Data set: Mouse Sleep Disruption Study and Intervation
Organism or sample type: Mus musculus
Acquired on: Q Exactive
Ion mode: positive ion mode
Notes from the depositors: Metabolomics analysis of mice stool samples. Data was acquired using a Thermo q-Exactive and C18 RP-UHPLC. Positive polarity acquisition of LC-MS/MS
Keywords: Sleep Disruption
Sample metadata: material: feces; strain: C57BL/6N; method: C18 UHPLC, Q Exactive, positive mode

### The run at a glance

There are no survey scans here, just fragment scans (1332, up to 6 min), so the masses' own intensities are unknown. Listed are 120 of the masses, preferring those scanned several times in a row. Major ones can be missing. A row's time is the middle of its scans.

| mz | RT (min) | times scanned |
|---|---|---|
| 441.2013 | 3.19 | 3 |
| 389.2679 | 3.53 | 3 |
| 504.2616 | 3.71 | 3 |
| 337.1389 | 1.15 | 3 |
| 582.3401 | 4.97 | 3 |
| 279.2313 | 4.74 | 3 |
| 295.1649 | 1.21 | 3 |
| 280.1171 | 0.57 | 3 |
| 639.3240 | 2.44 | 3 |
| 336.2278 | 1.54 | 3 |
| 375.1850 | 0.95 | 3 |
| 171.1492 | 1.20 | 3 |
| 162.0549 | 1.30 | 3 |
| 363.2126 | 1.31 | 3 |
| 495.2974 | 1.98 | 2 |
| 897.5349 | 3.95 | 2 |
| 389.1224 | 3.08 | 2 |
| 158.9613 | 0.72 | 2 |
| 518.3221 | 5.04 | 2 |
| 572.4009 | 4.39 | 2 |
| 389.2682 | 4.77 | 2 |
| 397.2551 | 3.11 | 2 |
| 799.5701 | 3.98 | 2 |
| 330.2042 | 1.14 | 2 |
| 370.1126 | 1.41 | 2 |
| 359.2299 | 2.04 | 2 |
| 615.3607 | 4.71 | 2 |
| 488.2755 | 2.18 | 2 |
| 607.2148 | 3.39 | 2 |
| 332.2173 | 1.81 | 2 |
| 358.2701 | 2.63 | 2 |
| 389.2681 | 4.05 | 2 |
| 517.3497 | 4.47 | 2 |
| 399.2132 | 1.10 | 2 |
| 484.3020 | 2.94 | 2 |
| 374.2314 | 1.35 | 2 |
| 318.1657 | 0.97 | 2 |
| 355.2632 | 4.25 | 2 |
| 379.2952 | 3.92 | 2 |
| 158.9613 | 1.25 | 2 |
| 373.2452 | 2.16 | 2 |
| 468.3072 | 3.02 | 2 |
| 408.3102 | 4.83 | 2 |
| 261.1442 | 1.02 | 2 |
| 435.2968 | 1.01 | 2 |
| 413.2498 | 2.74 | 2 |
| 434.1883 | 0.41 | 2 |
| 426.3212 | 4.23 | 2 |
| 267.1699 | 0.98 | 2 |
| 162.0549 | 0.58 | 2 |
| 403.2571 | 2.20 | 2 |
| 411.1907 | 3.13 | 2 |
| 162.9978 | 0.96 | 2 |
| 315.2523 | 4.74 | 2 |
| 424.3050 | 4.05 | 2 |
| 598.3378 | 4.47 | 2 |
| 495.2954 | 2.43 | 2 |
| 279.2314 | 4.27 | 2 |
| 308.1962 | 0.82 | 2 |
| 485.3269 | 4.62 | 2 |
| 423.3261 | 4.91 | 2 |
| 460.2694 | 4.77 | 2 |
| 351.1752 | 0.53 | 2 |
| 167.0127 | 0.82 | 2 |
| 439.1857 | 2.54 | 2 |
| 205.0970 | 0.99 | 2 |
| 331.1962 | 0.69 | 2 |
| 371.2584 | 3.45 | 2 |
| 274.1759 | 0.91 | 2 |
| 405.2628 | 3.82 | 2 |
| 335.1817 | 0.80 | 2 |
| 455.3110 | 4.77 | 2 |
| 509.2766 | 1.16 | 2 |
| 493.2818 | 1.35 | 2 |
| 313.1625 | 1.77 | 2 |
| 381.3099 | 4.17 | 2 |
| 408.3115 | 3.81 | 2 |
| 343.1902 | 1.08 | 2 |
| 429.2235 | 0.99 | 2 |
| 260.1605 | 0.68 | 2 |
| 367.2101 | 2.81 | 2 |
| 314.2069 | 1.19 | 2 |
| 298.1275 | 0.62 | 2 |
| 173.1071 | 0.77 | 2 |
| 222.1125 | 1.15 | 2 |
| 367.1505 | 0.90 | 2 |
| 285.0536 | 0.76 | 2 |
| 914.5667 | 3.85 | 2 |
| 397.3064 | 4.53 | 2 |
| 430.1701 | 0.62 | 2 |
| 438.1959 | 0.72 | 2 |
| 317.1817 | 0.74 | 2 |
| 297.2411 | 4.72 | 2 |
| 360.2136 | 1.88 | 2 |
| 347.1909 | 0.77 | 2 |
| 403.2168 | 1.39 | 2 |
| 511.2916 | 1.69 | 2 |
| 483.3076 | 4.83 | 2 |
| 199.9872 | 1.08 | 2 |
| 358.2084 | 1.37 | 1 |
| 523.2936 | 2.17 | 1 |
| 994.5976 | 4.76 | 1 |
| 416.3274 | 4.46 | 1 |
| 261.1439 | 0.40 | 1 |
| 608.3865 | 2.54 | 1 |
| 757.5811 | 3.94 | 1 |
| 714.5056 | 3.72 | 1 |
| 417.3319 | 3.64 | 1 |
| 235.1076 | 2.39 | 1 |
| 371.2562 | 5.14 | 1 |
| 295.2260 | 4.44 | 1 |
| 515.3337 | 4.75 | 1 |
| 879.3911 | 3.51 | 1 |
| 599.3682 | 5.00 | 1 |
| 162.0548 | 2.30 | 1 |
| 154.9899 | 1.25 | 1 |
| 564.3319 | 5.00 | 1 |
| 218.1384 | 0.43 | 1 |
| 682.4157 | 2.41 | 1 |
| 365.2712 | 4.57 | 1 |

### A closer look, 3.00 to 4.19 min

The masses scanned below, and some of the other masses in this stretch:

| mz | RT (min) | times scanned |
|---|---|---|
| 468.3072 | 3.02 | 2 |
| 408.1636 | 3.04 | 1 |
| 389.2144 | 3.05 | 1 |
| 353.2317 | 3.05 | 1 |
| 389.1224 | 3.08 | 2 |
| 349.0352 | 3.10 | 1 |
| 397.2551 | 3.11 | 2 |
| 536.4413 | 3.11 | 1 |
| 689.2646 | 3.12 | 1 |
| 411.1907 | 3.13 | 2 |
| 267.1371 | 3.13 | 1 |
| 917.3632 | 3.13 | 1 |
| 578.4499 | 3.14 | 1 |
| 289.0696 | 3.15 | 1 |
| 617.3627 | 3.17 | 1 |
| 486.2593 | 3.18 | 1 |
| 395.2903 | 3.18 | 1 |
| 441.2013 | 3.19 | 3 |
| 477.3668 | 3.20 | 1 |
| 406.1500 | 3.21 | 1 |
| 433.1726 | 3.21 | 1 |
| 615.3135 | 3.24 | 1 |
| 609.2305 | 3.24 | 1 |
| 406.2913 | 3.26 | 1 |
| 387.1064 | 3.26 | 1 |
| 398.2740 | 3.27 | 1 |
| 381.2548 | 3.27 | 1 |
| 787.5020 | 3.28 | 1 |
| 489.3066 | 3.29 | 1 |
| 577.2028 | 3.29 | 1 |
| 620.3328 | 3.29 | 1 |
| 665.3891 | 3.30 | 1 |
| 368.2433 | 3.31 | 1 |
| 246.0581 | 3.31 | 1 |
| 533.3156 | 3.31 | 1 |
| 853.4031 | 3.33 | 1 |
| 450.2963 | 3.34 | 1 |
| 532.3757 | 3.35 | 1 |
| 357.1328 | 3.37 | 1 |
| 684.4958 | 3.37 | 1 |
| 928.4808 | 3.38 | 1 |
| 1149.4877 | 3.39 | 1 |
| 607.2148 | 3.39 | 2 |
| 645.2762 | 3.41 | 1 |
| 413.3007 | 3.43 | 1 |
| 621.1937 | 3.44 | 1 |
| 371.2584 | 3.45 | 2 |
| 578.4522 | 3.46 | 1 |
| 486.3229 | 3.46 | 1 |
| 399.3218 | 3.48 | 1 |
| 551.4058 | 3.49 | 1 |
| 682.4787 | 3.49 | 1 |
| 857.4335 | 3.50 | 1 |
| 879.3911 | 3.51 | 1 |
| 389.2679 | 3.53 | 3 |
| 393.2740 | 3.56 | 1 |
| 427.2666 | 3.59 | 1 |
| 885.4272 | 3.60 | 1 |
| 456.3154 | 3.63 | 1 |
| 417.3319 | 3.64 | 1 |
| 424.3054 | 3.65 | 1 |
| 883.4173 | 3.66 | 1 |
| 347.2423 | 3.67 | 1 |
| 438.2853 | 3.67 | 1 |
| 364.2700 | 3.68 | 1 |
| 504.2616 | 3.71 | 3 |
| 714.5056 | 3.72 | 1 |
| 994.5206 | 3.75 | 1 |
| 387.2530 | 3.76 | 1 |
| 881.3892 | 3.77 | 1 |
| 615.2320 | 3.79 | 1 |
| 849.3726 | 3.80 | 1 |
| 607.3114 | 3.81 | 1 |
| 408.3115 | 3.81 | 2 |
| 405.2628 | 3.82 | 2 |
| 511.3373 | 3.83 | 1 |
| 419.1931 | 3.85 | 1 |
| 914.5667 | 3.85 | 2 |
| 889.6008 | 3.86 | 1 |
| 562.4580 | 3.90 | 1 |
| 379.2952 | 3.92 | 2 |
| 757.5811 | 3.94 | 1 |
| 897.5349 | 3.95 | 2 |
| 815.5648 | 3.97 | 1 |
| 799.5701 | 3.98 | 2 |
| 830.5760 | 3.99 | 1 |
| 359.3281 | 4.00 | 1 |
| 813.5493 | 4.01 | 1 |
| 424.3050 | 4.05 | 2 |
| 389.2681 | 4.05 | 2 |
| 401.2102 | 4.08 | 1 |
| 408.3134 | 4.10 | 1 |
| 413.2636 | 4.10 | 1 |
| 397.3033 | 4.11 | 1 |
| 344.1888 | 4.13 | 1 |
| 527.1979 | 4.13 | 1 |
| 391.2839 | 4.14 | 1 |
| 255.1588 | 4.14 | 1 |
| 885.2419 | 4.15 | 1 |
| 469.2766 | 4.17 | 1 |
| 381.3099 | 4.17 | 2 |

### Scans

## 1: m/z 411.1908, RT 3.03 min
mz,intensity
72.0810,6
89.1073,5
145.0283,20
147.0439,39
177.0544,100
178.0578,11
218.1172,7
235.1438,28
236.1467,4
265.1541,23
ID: [M+H]+ of C23H26N2O5, probably COc1cc(C=CC(=O)NCCCCNC(=O)C=Cc2ccc(O)cc2)ccc1O. (p = 0.71). Likely class: Cinnamic acids and derivatives.
Peak assignments: 72.0810: C4H10N+ | 89.1073: C4H13N2+ | 145.0283: C9H5O2+ | 147.0439: C9H7O2+ coumaroyl acylium | 177.0544: C10H9O3+ feruloyl acylium | 218.1172: C13H16NO2+ from *CCCCNC(=O)C=Cc1ccc(O)cc1 | 235.1438: C13H19N2O2+ from *NCCCCNC(=O)C=Cc1ccc(O)cc1 | 265.1541: C14H21N2O3+
Ranked candidates for C23H26N2O5 [M+H]+: COc1cc(C=CC(=O)NCCCCNC(=O)C=Cc2ccc(O)cc2)ccc1O: 0.71 | Coumaroyl feruloylputrescine, COc1cc(C=CC(=O)N(CCCCN)C(=O)C=Cc2ccc(O)cc2)ccc1O: 0.04 | none of these: 0.25

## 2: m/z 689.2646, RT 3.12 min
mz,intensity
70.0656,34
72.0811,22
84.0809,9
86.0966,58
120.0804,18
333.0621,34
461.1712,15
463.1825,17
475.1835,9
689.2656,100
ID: Best ion formula, uncertain: C35H42N2NaO11+. This ion alone may not settle the call. (p = 0.68).
Peak assignments: 70.0656: C4H8N+ | 72.0811: C4H10N+ | 84.0809: C5H10N+ | 86.0966: C5H12N+ | 120.0804: C8H10N+ | 463.1825: C24H28N2NaO6+ | 689.2656: precursor

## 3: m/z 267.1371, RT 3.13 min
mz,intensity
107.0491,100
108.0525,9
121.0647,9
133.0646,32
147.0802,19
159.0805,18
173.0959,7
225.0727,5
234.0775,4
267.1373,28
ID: Ion C18H19O2+, likely [M+H]+ of C18H18O2; structure open. (p = 0.79).
Peak assignments: 107.0491: C7H7O+ | 121.0647: C8H9O+ | 133.0646: C9H9O+ | 147.0802: C10H11O+ | 159.0805: C11H11O+ | 173.0959: C12H13O+ loss of C6H6O | 267.1373: precursor
Ranked candidates for C18H18O2 [M+H]+: 4b,5,6,10b,11,12-hexahydrochrysene-2,8-diol, Oc1ccc2c(c1)CCC1c3ccc(O)cc3CCC21: 0.08 | Oc1ccc2c(c1)CCC1(C2)Cc2ccc(O)cc2C1: 0.05 | Oc1ccc2c(c1)CC1(CC2)Cc2ccc(O)cc2C1: 0.04 | none of these: 0.83

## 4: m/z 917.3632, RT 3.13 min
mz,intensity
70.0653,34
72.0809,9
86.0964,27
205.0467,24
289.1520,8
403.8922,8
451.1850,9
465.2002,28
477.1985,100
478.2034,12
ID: Small ions: 86.0964 C5H12N+, 72.0809 C4H10N+, 70.0653 C4H8N+. Possible markers: 86.0964 (leucine or isoleucine immonium), 70.0653 (proline immonium).

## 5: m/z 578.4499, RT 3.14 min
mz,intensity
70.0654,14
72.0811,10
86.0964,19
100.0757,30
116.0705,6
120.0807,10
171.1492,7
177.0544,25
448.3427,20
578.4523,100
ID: Ion C33H60N3O5+, likely [M+H]+ of C33H59N3O5; structure open. (p = 0.76).
Peak assignments: 70.0654: C4H8N+ | 72.0811: C4H10N+ | 86.0964: C5H12N+ | 100.0757: C5H10NO+ | 116.0705: C5H10NO2+ | 120.0807: C8H10N+ | 171.1492: C9H19N2O+ | 177.0544: C10H9O3+ | 448.3427: C27H46NO4+ | 578.4523: precursor
Ranked candidates for C33H59N3O5 [M+H]+: CC(=O)NCCCCNCCCNC(=O)CCC(C)C1CCC2C3C(O)C(O)C4CC(O)CCC4(C)C3CCC12C: 0.41 | CC(=O)NCCCNCCCCNC(=O)CCC(C)C1CCC2C3C(O)CC4CC(O)CCC4(C)C3CC(O)C12C (in silico): 0.04 | N-acetyl-spermidine-CA, CC(=O)NCCCCNCCCNC(=O)CCC(C)C1CCC2C3C(O)CC4CC(O)CCC4(C)C3CC(O)C12C: 0.04 | none of these: 0.51

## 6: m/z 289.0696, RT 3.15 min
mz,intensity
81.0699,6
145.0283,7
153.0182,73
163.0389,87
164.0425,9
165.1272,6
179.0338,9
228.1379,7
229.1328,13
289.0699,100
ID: Ion C15H13O6+, likely [M+H]+ of C15H12O6; structure open. (p = 0.98).
Peak assignments: 145.0283: C9H5O2+ | 153.0182: C7H5O4+ | 163.0389: C9H7O3+ | 179.0338: C9H7O4+ | 289.0699: precursor
Ranked candidates for C15H12O6 [M+H]+: Eriodictyol, O=C1CC(c2ccc(O)c(O)c2)Oc2cc(O)cc(O)c21: 0.30 | 2',3,4,4',6'-pentahydroxychalcone, O=C(C=Cc1ccc(O)c(O)c1)c1c(O)cc(O)cc1O: 0.13 | none of these: 0.57

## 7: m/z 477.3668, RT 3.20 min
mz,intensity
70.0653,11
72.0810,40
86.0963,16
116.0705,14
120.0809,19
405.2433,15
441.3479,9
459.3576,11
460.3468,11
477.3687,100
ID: Ion C28H49N2O4+, likely [M+H]+ of C28H48N2O4; structure open. (p = 0.76).
Peak assignments: 70.0653: C4H8N+ | 72.0810: C4H10N+ | 86.0963: C5H12N+ | 116.0705: C5H10NO2+ | 120.0809: C8H10N+ | 441.3479: C28H45N2O2+ loss of 2 H2O | 459.3576: C28H47N2O3+ loss of H2O | 477.3687: precursor

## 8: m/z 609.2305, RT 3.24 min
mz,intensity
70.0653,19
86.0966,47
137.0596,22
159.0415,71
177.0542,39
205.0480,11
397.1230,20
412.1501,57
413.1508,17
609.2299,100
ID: Small ions: 86.0966 C5H12N+, 70.0653 C4H8N+. Possible markers: 86.0966 (leucine or isoleucine immonium), 70.0653 (proline immonium).

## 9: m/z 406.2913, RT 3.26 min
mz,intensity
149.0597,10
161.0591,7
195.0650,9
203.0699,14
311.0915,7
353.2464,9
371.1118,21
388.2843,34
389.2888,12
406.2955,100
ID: Ion C24H40NO4+, likely [M+H]+ of C24H39NO4; structure open. (p = 0.71).
Peak assignments: 149.0597: C9H9O2+ | 161.0591: C10H9O2+ | 195.0650: C10H11O4+ | 203.0699: C12H11O3+ | 353.2464: C24H33O2+ loss of 2 H2O + NH3 | 388.2843: C24H38NO3+ loss of H2O | 406.2955: precursor
Ranked candidates for C24H39NO4 [M+H]+: CC(CCC(=O)O)C1CCC2C3NC(=O)CC4CC(O)CCC4(C)C3CCC12C: 0.29 | CC(CCC(=O)O)C1CCC2C3CCC4CC(O)CCC4(C)C3CC(=O)NC12C: 0.07 | CC(CCC(=O)O)C1CCC2C3C(=NO)CC4CC(O)CCC4(C)C3CCC12C: 0.07 | none of these: 0.57

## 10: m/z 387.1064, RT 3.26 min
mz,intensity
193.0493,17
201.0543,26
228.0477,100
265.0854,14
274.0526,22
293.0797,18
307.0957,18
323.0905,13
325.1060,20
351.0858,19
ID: Mass differences fit 2 H2O to 351.0858, CH2O2 + H2O to 323.0905.

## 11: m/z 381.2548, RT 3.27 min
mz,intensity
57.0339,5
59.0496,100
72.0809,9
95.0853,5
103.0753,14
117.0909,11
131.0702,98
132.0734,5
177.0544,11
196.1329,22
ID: Small ions: 95.0853 C7H11+, 72.0809 C4H10N+, 59.0496 C3H7O+, 57.0339 C3H5O+.

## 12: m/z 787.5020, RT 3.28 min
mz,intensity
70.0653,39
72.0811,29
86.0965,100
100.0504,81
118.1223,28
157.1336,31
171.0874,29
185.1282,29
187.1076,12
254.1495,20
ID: Small ions: 118.1223 C6H16NO+, 86.0965 C5H12N+, 72.0811 C4H10N+, 70.0653 C4H8N+. Possible markers: 86.0965 (leucine or isoleucine immonium), 70.0653 (proline immonium).

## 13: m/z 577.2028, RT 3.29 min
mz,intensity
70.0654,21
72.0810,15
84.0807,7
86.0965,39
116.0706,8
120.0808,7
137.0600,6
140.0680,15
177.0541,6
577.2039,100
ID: Small ions: 120.0808 C8H10N+, 116.0706 C5H10NO2+, 86.0965 C5H12N+, 84.0807 C5H10N+, 72.0810 C4H10N+, 70.0654 C4H8N+. Possible markers: 120.0808 (phenylalanine immonium), 86.0965 (leucine or isoleucine immonium), 84.0807 (lysine or pipecolate immonium).

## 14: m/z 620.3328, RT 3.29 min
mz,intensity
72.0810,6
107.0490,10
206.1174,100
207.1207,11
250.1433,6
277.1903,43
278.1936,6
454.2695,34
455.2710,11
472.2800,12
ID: Ion C35H46N3O7+, likely [M+H]+ of C35H45N3O7; structure open. (p = 0.70).
Peak assignments: 72.0810: C4H10N+ | 107.0490: C7H7O+ | 206.1174: C12H16NO2+ | 250.1433: C14H20NO3+ | 277.1903: C16H25N2O2+ | 454.2695: C26H36N3O4+ | 472.2800: C26H38N3O5+
Ranked candidates for C35H45N3O7 [M+H]+: COc1cc(CCC(=O)NCCCCN(CCCNC(=O)CCc2ccc(O)cc2)C(=O)CCc2ccc(O)cc2)ccc1O (in silico): 0.11 | COc1cc(CCC(=O)N(CCCCNC(=O)CCc2ccc(O)cc2)CCCNC(=O)CCc2ccc(O)cc2)ccc1O (in silico): 0.03 | none of these: 0.86

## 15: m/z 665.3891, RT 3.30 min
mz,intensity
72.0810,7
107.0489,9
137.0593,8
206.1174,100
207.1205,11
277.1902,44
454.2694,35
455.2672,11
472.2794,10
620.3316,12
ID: Mass differences fit C2H7N to 620.3316. Small ions: 72.0810 C4H10N+.

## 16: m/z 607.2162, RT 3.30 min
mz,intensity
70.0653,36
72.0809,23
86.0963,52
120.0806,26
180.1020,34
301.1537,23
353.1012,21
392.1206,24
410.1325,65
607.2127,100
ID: Small ions: 120.0806 C8H10N+, 86.0963 C5H12N+, 72.0809 C4H10N+, 70.0653 C4H8N+. Possible markers: 120.0806 (phenylalanine immonium), 86.0963 (leucine or isoleucine immonium), 70.0653 (proline immonium).

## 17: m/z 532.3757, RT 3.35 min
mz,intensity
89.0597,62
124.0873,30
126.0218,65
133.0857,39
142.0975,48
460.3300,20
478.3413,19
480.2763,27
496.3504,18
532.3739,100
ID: Small ions: 89.0597 C4H9O2+. Possible markers: 89.0597 (polyethylene glycol unit).

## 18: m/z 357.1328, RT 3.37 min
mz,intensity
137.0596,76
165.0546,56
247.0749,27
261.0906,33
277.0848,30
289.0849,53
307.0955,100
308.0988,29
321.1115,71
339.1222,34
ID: C20H21O6+ fits the precursor's mass; [M+H]+ of C20H20O6. Structure not assigned.
Peak assignments: 137.0596: C8H9O2+ | 165.0546: C9H9O3+ | 247.0749: C17H11O2+ | 261.0906: C18H13O2+ | 277.0848: C18H13O3+ | 289.0849: C19H13O3+ | 307.0955: C19H15O4+ | 321.1115: C20H17O4+ loss of 2 H2O | 339.1222: C20H19O5+ loss of H2O

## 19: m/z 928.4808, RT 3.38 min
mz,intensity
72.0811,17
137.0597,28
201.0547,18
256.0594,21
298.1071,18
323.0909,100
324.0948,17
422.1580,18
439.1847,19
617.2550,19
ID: Small ions: 72.0811 C4H10N+.

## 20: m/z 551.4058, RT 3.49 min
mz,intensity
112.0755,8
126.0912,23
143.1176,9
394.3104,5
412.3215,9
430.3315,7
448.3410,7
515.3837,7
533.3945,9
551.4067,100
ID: Ion C31H55N2O6+, likely [M+H]+ of C31H54N2O6; structure open. (p = 0.94).
Peak assignments: 112.0755: C6H10NO+ | 126.0912: C7H12NO+ | 143.1176: C7H15N2O+ | 430.3315: C27H44NO3+ | 448.3410: C27H46NO4+ | 515.3837: C31H51N2O4+ loss of 2 H2O | 533.3945: C31H53N2O5+ loss of H2O | 551.4067: precursor
Ranked candidates for C31H54N2O6 [M+H]+: CC(CCC(=O)NCCCNCCCC(=O)O)C1CCC2C3C(O)CC4CC(O)CCC4(C)C3CC(O)C12C (in silico): 0.15 | none of these: 0.85

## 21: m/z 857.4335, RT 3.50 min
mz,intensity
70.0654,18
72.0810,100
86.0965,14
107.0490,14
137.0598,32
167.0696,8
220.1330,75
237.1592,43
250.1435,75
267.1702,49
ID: Small ions: 86.0965 C5H12N+, 72.0810 C4H10N+, 70.0654 C4H8N+. Possible markers: 70.0654 (proline immonium).

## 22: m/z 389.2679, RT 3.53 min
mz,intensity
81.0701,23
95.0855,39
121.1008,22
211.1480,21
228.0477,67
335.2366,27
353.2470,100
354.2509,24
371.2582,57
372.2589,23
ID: Ion C24H37O4+, likely [M+H-2H2O]+ of C24H40O6; structure open. (p = 0.79). Likely class: Steroids and steroid derivatives.
Peak assignments: 81.0701: C6H9+ | 95.0855: C7H11+ | 121.1008: C9H13+ | 211.1480: C16H19+ | 335.2366: C24H31O+ loss of 3 H2O | 353.2470: C24H33O2+ loss of 2 H2O | 371.2582: C24H35O3+ loss of H2O
Ranked candidates: 3beta,7alpha,12alpha-Trihydroxychol-5-en-24-oic Acid, CC(CCC(=O)O)C1CCC2C3C(O)C=C4CC(O)CCC4(C)C3CC(O)C12C as [M+H-H2O]+: 0.11 | CC(CCC(=O)O)C1CCC2C3C(O)C(O)C4CC(O)CCC4(C)C3CC(O)C12C as [M+H-2H2O]+: 0.05 | CC(CCC(=O)O)C1CCC2C3C(=O)C(O)C4CC(O)CCC4(C)C3CCC12C as [M+H-H2O]+: 0.04 | none of these: 0.80

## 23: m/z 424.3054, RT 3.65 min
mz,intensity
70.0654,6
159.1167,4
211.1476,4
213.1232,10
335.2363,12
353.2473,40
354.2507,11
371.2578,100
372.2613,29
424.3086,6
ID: Likely 3-Dehydrocholic acid, CC(CCC(=O)O)C1CCC2C3C(O)CC4CC(=O)CCC4(C)C3CC(O)C12C or a close isomer (C24H38O5, [M+NH4]+). (p = 0.87). Likely class: Steroids and steroid derivatives.
Peak assignments: 335.2363: C24H31O+ | 353.2473: C24H33O2+ | 371.2578: C24H35O3+ loss of 2 H2O + NH3 | 424.3086: precursor
Ranked candidates for C24H38O5 [M+NH4]+: 3-Dehydrocholic acid, CC(CCC(=O)O)C1CCC2C3C(O)CC4CC(=O)CCC4(C)C3CC(O)C12C: 0.39 | none of these: 0.61

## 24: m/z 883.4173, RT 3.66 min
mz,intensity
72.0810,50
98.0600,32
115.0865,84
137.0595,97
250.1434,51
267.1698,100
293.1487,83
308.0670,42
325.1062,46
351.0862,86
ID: Small ions: 115.0865 C5H11N2O+, 72.0810 C4H10N+.

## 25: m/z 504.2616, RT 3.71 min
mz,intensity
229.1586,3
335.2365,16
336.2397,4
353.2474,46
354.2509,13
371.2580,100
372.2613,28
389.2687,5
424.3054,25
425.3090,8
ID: Best ion formula, uncertain: C24H42NO8S+.

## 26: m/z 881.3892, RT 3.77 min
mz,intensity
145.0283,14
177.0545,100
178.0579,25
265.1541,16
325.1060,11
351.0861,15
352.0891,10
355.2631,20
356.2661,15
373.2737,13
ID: Unknown.

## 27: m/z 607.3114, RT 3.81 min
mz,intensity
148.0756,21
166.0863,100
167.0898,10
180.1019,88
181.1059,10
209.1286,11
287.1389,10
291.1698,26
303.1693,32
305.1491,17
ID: Ion C33H43N4O7+, likely [M+H]+ of C33H42N4O7; structure open. (p = 0.95). Likely class: Tetrapyrroles and derivatives.
Peak assignments: 148.0756: C9H10NO+ | 166.0863: C9H12NO2+ | 180.1019: C10H14NO2+ | 209.1286: C11H17N2O2+ | 287.1389: C16H19N2O3+ | 291.1698: C16H23N2O3+ | 303.1693: C17H23N2O3+ | 305.1491: C16H21N2O4+

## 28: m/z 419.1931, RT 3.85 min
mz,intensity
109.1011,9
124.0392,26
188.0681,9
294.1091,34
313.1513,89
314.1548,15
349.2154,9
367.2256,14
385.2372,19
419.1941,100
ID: Small ions: 109.1011 C8H13+.

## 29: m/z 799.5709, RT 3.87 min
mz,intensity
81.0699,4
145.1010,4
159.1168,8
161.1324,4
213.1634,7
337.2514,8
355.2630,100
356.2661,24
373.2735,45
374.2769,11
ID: Best ion formula, uncertain: C48H79O9+. This ion alone may not settle the call. (p = 0.67).
Peak assignments: 81.0699: C6H9+ | 145.1010: C11H13+ | 159.1168: C12H15+ | 161.1324: C12H17+ | 213.1634: C16H21+ | 337.2514: C24H33O+ | 355.2630: C24H35O2+ | 373.2735: C24H37O3+

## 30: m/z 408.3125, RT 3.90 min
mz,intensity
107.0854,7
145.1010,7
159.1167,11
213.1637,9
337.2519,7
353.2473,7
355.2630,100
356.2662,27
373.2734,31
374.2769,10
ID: Tentatively 7alpha-hydroxy-3-oxo-5beta-cholan-24-oate, CC(CCC(=O)O)C1CCC2C3C(O)CC4CC(=O)CCC4(C)C3CCC12C or a related isomer (C24H38O4, [M+NH4]+). (p = 0.68). Likely class: Steroids and steroid derivatives.
Peak assignments: 107.0854: C8H11+ | 145.1010: C11H13+ | 159.1167: C12H15+ | 213.1637: C16H21+ | 337.2519: C24H33O+ | 355.2630: C24H35O2+ loss of 2 H2O + NH3 | 373.2734: C24H37O3+ loss of H2O + NH3

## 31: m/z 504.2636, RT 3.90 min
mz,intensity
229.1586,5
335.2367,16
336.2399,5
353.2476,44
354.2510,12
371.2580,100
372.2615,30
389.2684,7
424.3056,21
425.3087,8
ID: Best ion formula, uncertain: C24H42NO8S+.

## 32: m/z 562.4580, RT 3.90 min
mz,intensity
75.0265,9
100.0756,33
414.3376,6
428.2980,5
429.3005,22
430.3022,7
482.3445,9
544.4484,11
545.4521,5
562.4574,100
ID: Ion C33H60N3O4+, likely [M+H]+ of C33H59N3O4; structure open. (p = 0.94). Likely class: Steroids and steroid derivatives.
Peak assignments: 100.0756: C5H10NO+ | 414.3376: C27H44NO2+ | 544.4484: C33H58N3O3+ loss of H2O | 562.4574: precursor
Ranked candidates for C33H59N3O4 [M+H]+: CC(=O)NCCCCNCCCNC(=O)CCC(C)C1CCC2C3CC(O)C4CC(O)CCC4(C)C3CCC12C: 0.10 | CC(=O)NCCCCNCCCNC(=O)CCC(C)C1CCC2C3CCC4CC(O)CCC4(C)C3CC(O)C12C: 0.07 | N-acetyl-spermidine-CDCA, CC(=O)NCCCCNCCCNC(=O)CCC(C)C1CCC2C3C(O)CC4CC(O)CCC4(C)C3CCC12C: 0.03 | CC(=O)NCCCNCCCCNC(=O)CCC(C)C1CCC2C3C(O)CC4CC(O)CCC4(C)C3CCC12C (in silico): 0.03 | none of these: 0.77

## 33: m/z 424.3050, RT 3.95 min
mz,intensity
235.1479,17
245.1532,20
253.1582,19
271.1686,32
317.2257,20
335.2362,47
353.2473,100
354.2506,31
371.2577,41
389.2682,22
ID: Tentatively 7-Ketodeoxycholic acid, CC(CCC(=O)O)C1CCC2C3C(=O)CC4CC(O)CCC4(C)C3CC(O)C12C (C24H38O5, [M+NH4]+). (p = 0.67).
Peak assignments: 335.2362: C24H31O+ | 353.2473: C24H33O2+ | 371.2577: C24H35O3+ loss of 2 H2O + NH3 | 389.2682: C24H37O4+ loss of H2O + NH3
Ranked candidates for C24H38O5 [M+NH4]+: 7-Ketodeoxycholic acid, CC(CCC(=O)O)C1CCC2C3C(=O)CC4CC(O)CCC4(C)C3CC(O)C12C: 0.67 | none of these: 0.33

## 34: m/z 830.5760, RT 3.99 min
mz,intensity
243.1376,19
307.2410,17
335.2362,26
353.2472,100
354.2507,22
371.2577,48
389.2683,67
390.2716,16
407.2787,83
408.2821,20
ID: Comes out with scan 33, and together they fit one molecule, C24H38O5, as [M+NH4]+ there and [2M+NH4]+ here. From this scan alone: Likely 3-Dehydrocholic acid, CC(CCC(=O)O)C1CCC2C3C(O)CC4CC(=O)CCC4(C)C3CC(O)C12C or a close isomer (C24H38O5, [2M+NH4]+). (p = 0.79). Likely class: Steroids and steroid derivatives. This ion alone may not settle the call.
Peak assignments: 243.1376: C16H19O2+ | 307.2410: C23H31+ | 335.2362: C24H31O+ | 353.2472: C24H33O2+ | 371.2577: C24H35O3+ | 389.2683: C24H37O4+ | 407.2787: C24H39O5+

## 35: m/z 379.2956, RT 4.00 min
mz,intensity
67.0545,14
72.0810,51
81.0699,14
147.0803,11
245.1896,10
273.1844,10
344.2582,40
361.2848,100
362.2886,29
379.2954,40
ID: Ion C22H39N2O3+, likely [M+H]+ of C22H38N2O3; structure open. (p = 0.89).
Peak assignments: 67.0545: C5H7+ | 72.0810: C4H10N+ | 81.0699: C6H9+ | 147.0803: C10H11O+ | 245.1896: C17H25O+ | 344.2582: C22H34NO2+ loss of H2O + NH3 | 361.2848: C22H37N2O2+ loss of H2O | 379.2954: precursor

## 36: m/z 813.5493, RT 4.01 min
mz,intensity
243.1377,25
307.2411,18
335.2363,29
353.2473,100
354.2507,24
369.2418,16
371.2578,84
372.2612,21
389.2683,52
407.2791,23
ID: Appears at about the same time as scan 34, and together they fit one molecule, C24H38O5, as [2M+NH4]+ there and [2M+H]+ here. So this ion is probably C48H77O10+.
Peak assignments: 243.1377: C16H19O2+ | 307.2411: C23H31+ | 335.2363: C24H31O+ | 353.2473: C24H33O2+ | 369.2418: C24H33O3+ | 371.2578: C24H35O3+ | 389.2683: C24H37O4+ | 407.2791: C24H39O5+

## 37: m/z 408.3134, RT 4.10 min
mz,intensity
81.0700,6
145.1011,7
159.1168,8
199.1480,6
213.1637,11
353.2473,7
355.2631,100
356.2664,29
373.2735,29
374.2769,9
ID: Tentatively 7alpha-hydroxy-3-oxo-5beta-cholan-24-oate, CC(CCC(=O)O)C1CCC2C3C(O)CC4CC(=O)CCC4(C)C3CCC12C or a related isomer (C24H38O4, [M+NH4]+). (p = 0.68).
Peak assignments: 81.0700: C6H9+ | 145.1011: C11H13+ | 159.1168: C12H15+ | 199.1480: C15H19+ | 213.1637: C16H21+ | 355.2631: C24H35O2+ loss of 2 H2O + NH3 | 373.2735: C24H37O3+ loss of H2O + NH3

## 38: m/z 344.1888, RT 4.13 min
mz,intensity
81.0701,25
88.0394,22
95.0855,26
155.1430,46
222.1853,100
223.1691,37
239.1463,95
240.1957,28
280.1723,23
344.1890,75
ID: Ion C17H30NO4S+, likely [M+H]+ of C17H29NO4S; structure open. (p = 0.78).
Peak assignments: 81.0701: C6H9+ | 88.0394: C3H6NO2+ | 95.0855: C7H11+ | 155.1430: C10H19O+ | 222.1853: C14H24NO+ | 223.1691: C14H23O2+ | 239.1463: C14H23OS+ | 240.1957: C14H26NO2+ | 280.1723: C16H26NOS+ loss of CH2O2 + H2O | 344.1890: precursor

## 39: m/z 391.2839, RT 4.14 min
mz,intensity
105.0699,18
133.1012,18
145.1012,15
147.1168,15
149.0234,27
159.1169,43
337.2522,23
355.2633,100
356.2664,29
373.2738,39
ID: Likely cholic acid, CC(CCC(=O)O)C1CCC2C3C(O)CC4CC(O)CCC4(C)C3CC(O)C12C or a close isomer (C24H40O5, [M+H-H2O]+). (p = 0.73). Likely class: Steroids and steroid derivatives.
Peak assignments: 105.0699: C8H9+ | 133.1012: C10H13+ | 145.1012: C11H13+ | 147.1168: C11H15+ | 149.0234: C8H5O3+ | 159.1169: C12H15+ | 337.2522: C24H33O+ loss of 3 H2O | 355.2633: C24H35O2+ loss of 2 H2O | 373.2738: C24H37O3+ loss of H2O
Ranked candidates: cholic acid, CC(CCC(=O)O)C1CCC2C3C(O)CC4CC(O)CCC4(C)C3CC(O)C12C as [M+H-H2O]+: 0.35 | CC(CCC(=O)O)C1CCC2C3CCC4CC(O)CCC4(C)C34OC4CC12C as [M+H]+: 0.04 | 3beta-Hydroxy-11-oxo-5beta-cholan-24-oic Acid, CC(CCC(=O)O)C1CCC2C3CCC4CC(O)CCC4(C)C3C(=O)CC12C as [M+H]+: 0.04 | CC(CCC(=O)O)C1CCC2C3C(O)CC4CC(O)CCC4(C)C3C(O)CC12C as [M+H-H2O]+: 0.04 | 3alpha,12alpha,15alpha-Trihydroxy-5beta-cholan-24-oic Acid, CC(CCC(=O)O)C1CC(O)C2C3CCC4CC(O)CCC4(C)C3CC(O)C12C as [M+H-H2O]+: 0.04 | none of these: 0.49

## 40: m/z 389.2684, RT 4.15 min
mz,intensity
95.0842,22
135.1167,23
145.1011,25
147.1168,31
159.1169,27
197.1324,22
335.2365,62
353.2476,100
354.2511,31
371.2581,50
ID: Comes out with scan 34, and the two masses fit one molecule, C24H38O5, as [2M+NH4]+ there and [M+H-H2O]+ here. So this ion is probably C24H37O4+.
Peak assignments: 135.1167: C10H15+ | 145.1011: C11H13+ | 147.1168: C11H15+ | 159.1169: C12H15+ | 197.1324: C15H17+ | 335.2365: C24H31O+ loss of 3 H2O | 353.2476: C24H33O2+ loss of 2 H2O | 371.2581: C24H35O3+ loss of H2O
Ranked candidates: 3beta,7alpha,12alpha-Trihydroxychol-5-en-24-oic Acid, CC(CCC(=O)O)C1CCC2C3C(O)C=C4CC(O)CCC4(C)C3CC(O)C12C as [M+H-H2O]+: 0.11 | CC(CCC(=O)O)C1CCC2C3C(O)C(O)C4CC(O)CCC4(C)C3CC(O)C12C as [M+H-2H2O]+: 0.05 | CC(CCC(=O)O)C1CCC2C3C(=O)C(O)C4CC(O)CCC4(C)C3CCC12C as [M+H-H2O]+: 0.04 | none of these: 0.80

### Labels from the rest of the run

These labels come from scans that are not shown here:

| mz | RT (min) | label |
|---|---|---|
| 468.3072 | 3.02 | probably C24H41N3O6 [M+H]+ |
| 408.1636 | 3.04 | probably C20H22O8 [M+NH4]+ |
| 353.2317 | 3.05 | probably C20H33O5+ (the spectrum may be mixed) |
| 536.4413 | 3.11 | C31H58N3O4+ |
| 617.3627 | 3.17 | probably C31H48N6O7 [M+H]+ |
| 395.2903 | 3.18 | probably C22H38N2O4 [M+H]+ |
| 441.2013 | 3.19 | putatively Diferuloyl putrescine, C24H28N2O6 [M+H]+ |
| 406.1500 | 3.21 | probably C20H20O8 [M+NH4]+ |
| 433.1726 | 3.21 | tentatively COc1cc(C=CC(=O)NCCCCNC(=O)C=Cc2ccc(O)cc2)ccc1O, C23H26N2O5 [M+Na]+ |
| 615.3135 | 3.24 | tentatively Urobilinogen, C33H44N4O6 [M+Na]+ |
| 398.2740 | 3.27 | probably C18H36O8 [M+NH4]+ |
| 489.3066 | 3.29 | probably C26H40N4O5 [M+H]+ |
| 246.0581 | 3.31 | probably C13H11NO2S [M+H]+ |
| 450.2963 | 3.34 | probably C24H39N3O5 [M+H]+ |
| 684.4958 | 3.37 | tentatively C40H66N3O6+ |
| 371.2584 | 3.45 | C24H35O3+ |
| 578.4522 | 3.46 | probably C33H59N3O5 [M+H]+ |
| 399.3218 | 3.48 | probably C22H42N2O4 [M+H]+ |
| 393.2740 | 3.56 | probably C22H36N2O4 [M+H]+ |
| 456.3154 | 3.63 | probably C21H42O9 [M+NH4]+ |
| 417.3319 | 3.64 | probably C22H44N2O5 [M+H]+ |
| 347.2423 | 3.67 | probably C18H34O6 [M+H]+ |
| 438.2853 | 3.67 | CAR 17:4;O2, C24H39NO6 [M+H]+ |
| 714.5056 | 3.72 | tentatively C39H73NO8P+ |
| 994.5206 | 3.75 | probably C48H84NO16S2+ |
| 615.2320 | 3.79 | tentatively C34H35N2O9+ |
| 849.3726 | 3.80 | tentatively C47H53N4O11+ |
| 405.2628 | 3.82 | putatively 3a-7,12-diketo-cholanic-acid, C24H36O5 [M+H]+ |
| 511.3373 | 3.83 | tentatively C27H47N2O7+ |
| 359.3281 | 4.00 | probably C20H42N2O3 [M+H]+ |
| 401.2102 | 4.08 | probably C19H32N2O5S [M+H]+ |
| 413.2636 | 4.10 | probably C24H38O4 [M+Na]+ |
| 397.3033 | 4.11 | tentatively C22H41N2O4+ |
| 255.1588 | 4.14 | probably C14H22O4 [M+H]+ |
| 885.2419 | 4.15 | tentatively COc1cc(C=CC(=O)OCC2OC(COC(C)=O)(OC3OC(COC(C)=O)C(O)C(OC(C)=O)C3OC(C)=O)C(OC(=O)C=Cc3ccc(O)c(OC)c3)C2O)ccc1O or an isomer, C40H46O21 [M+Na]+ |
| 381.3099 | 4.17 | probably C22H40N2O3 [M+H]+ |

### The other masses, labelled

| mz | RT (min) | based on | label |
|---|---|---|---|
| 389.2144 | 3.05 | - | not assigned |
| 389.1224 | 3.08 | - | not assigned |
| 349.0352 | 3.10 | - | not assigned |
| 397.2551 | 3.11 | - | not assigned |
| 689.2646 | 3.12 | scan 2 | tentatively C35H42N2NaO11+ |
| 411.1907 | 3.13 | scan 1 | likely COc1cc(C=CC(=O)NCCCCNC(=O)C=Cc2ccc(O)cc2)ccc1O, C23H26N2O5 [M+H]+ |
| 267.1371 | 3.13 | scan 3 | probably C18H18O2 [M+H]+ |
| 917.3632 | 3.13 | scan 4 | not assigned |
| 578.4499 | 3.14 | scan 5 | probably C33H59N3O5 [M+H]+ |
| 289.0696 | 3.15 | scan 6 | probably C15H12O6 [M+H]+ |
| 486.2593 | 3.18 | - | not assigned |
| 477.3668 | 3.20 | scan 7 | probably C28H48N2O4 [M+H]+ |
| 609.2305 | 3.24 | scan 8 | not assigned |
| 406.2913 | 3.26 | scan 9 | probably C24H39NO4 [M+H]+ |
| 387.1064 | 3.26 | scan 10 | not assigned |
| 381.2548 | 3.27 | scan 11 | not assigned |
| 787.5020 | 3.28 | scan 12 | not assigned |
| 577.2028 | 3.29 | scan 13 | not assigned |
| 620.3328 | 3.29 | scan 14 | probably C35H45N3O7 [M+H]+ |
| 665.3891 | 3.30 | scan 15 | not assigned |
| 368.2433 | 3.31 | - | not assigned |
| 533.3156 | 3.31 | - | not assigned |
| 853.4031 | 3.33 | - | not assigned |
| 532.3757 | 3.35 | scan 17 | not assigned |
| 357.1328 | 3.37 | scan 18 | probably C20H20O6 [M+H]+ |
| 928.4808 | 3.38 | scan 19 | not assigned |
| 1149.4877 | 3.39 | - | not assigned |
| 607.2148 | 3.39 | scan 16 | not assigned |
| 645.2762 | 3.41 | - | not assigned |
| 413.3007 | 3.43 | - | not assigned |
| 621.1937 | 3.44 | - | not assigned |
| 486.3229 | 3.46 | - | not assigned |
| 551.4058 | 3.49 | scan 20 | probably C31H54N2O6 [M+H]+ |
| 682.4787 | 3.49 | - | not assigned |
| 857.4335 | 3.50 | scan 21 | not assigned |
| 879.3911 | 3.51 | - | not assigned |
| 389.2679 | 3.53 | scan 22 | probably C24H40O6 [M+H-2H2O]+ |
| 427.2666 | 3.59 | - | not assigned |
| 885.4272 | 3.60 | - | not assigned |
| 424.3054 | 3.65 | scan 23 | likely 3-Dehydrocholic acid or an isomer, C24H38O5 [M+NH4]+ |
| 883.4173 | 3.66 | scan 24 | not assigned |
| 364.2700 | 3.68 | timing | probably [M+NH4]+ of the molecule that gives 347.2423 (C18H34O6) |
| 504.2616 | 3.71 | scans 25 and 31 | tentatively C24H42NO8S+ |
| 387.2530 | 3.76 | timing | probably [M+H-H2O]+ of the molecule that gives 405.2628 (putatively 3a-7,12-diketo-cholanic-acid) |
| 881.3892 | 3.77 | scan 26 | not assigned |
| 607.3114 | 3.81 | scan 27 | probably C33H42N4O7 [M+H]+ |
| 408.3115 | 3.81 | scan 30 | tentatively 7alpha-hydroxy-3-oxo-5beta-cholan-24-oate or an isomer, C24H38O4 [M+NH4]+ |
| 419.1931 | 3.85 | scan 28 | not assigned |
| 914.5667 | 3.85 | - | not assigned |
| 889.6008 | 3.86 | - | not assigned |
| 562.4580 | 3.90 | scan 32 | probably C33H59N3O4 [M+H]+ |
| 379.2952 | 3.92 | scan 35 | probably C22H38N2O3 [M+H]+ |
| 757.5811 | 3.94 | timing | probably [2M+H]+ of the molecule that gives 379.2952 (C22H38N2O3) |
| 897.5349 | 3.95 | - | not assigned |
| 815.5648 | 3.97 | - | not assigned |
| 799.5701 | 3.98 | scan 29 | tentatively C48H79O9+ |
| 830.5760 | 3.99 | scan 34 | likely 3-Dehydrocholic acid or an isomer, C24H38O5 [2M+NH4]+ |
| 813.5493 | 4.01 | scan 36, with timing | probably [2M+H]+ of the molecule that gives 830.5760 (likely 3-Dehydrocholic acid or an isomer) |
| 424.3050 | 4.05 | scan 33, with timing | tentatively 7-Ketodeoxycholic acid, C24H38O5 [M+NH4]+, though it may just be [M+NH4]+ of the molecule that gives 830.5760 (likely 3-Dehydrocholic acid or an isomer) |
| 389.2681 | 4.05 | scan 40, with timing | probably [M+H-H2O]+ of the molecule that gives 830.5760 (likely 3-Dehydrocholic acid or an isomer) |
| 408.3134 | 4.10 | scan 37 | tentatively 7alpha-hydroxy-3-oxo-5beta-cholan-24-oate or an isomer, C24H38O4 [M+NH4]+ |
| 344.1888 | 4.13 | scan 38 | probably C17H29NO4S [M+H]+ |
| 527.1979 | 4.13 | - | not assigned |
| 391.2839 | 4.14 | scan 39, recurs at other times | likely cholic acid or an isomer, C24H40O5 [M+H-H2O]+ (perhaps background, or a peak's tail) |
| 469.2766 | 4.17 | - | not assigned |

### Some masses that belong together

- At 3.67 min, 2 masses probably come from one molecule, C18H34O6: 347.2423 [M+H]+ and 364.2700 [M+NH4]+.
- At 3.82 min, 2 masses probably come from one molecule, putatively 3a-7,12-diketo-cholanic-acid (C24H36O5): 405.2628 [M+H]+ and 387.2530 [M+H-H2O]+.
- At 3.92 min, 2 masses probably come from one molecule, C22H38N2O3: 379.2952 [M+H]+ and 757.5811 [2M+H]+.
- At 3.99 min, 3 masses probably come from one molecule, likely 3-Dehydrocholic acid or an isomer (C24H38O5): 830.5760 [2M+NH4]+, 389.2681 [M+H-H2O]+ and 813.5493 [2M+H]+.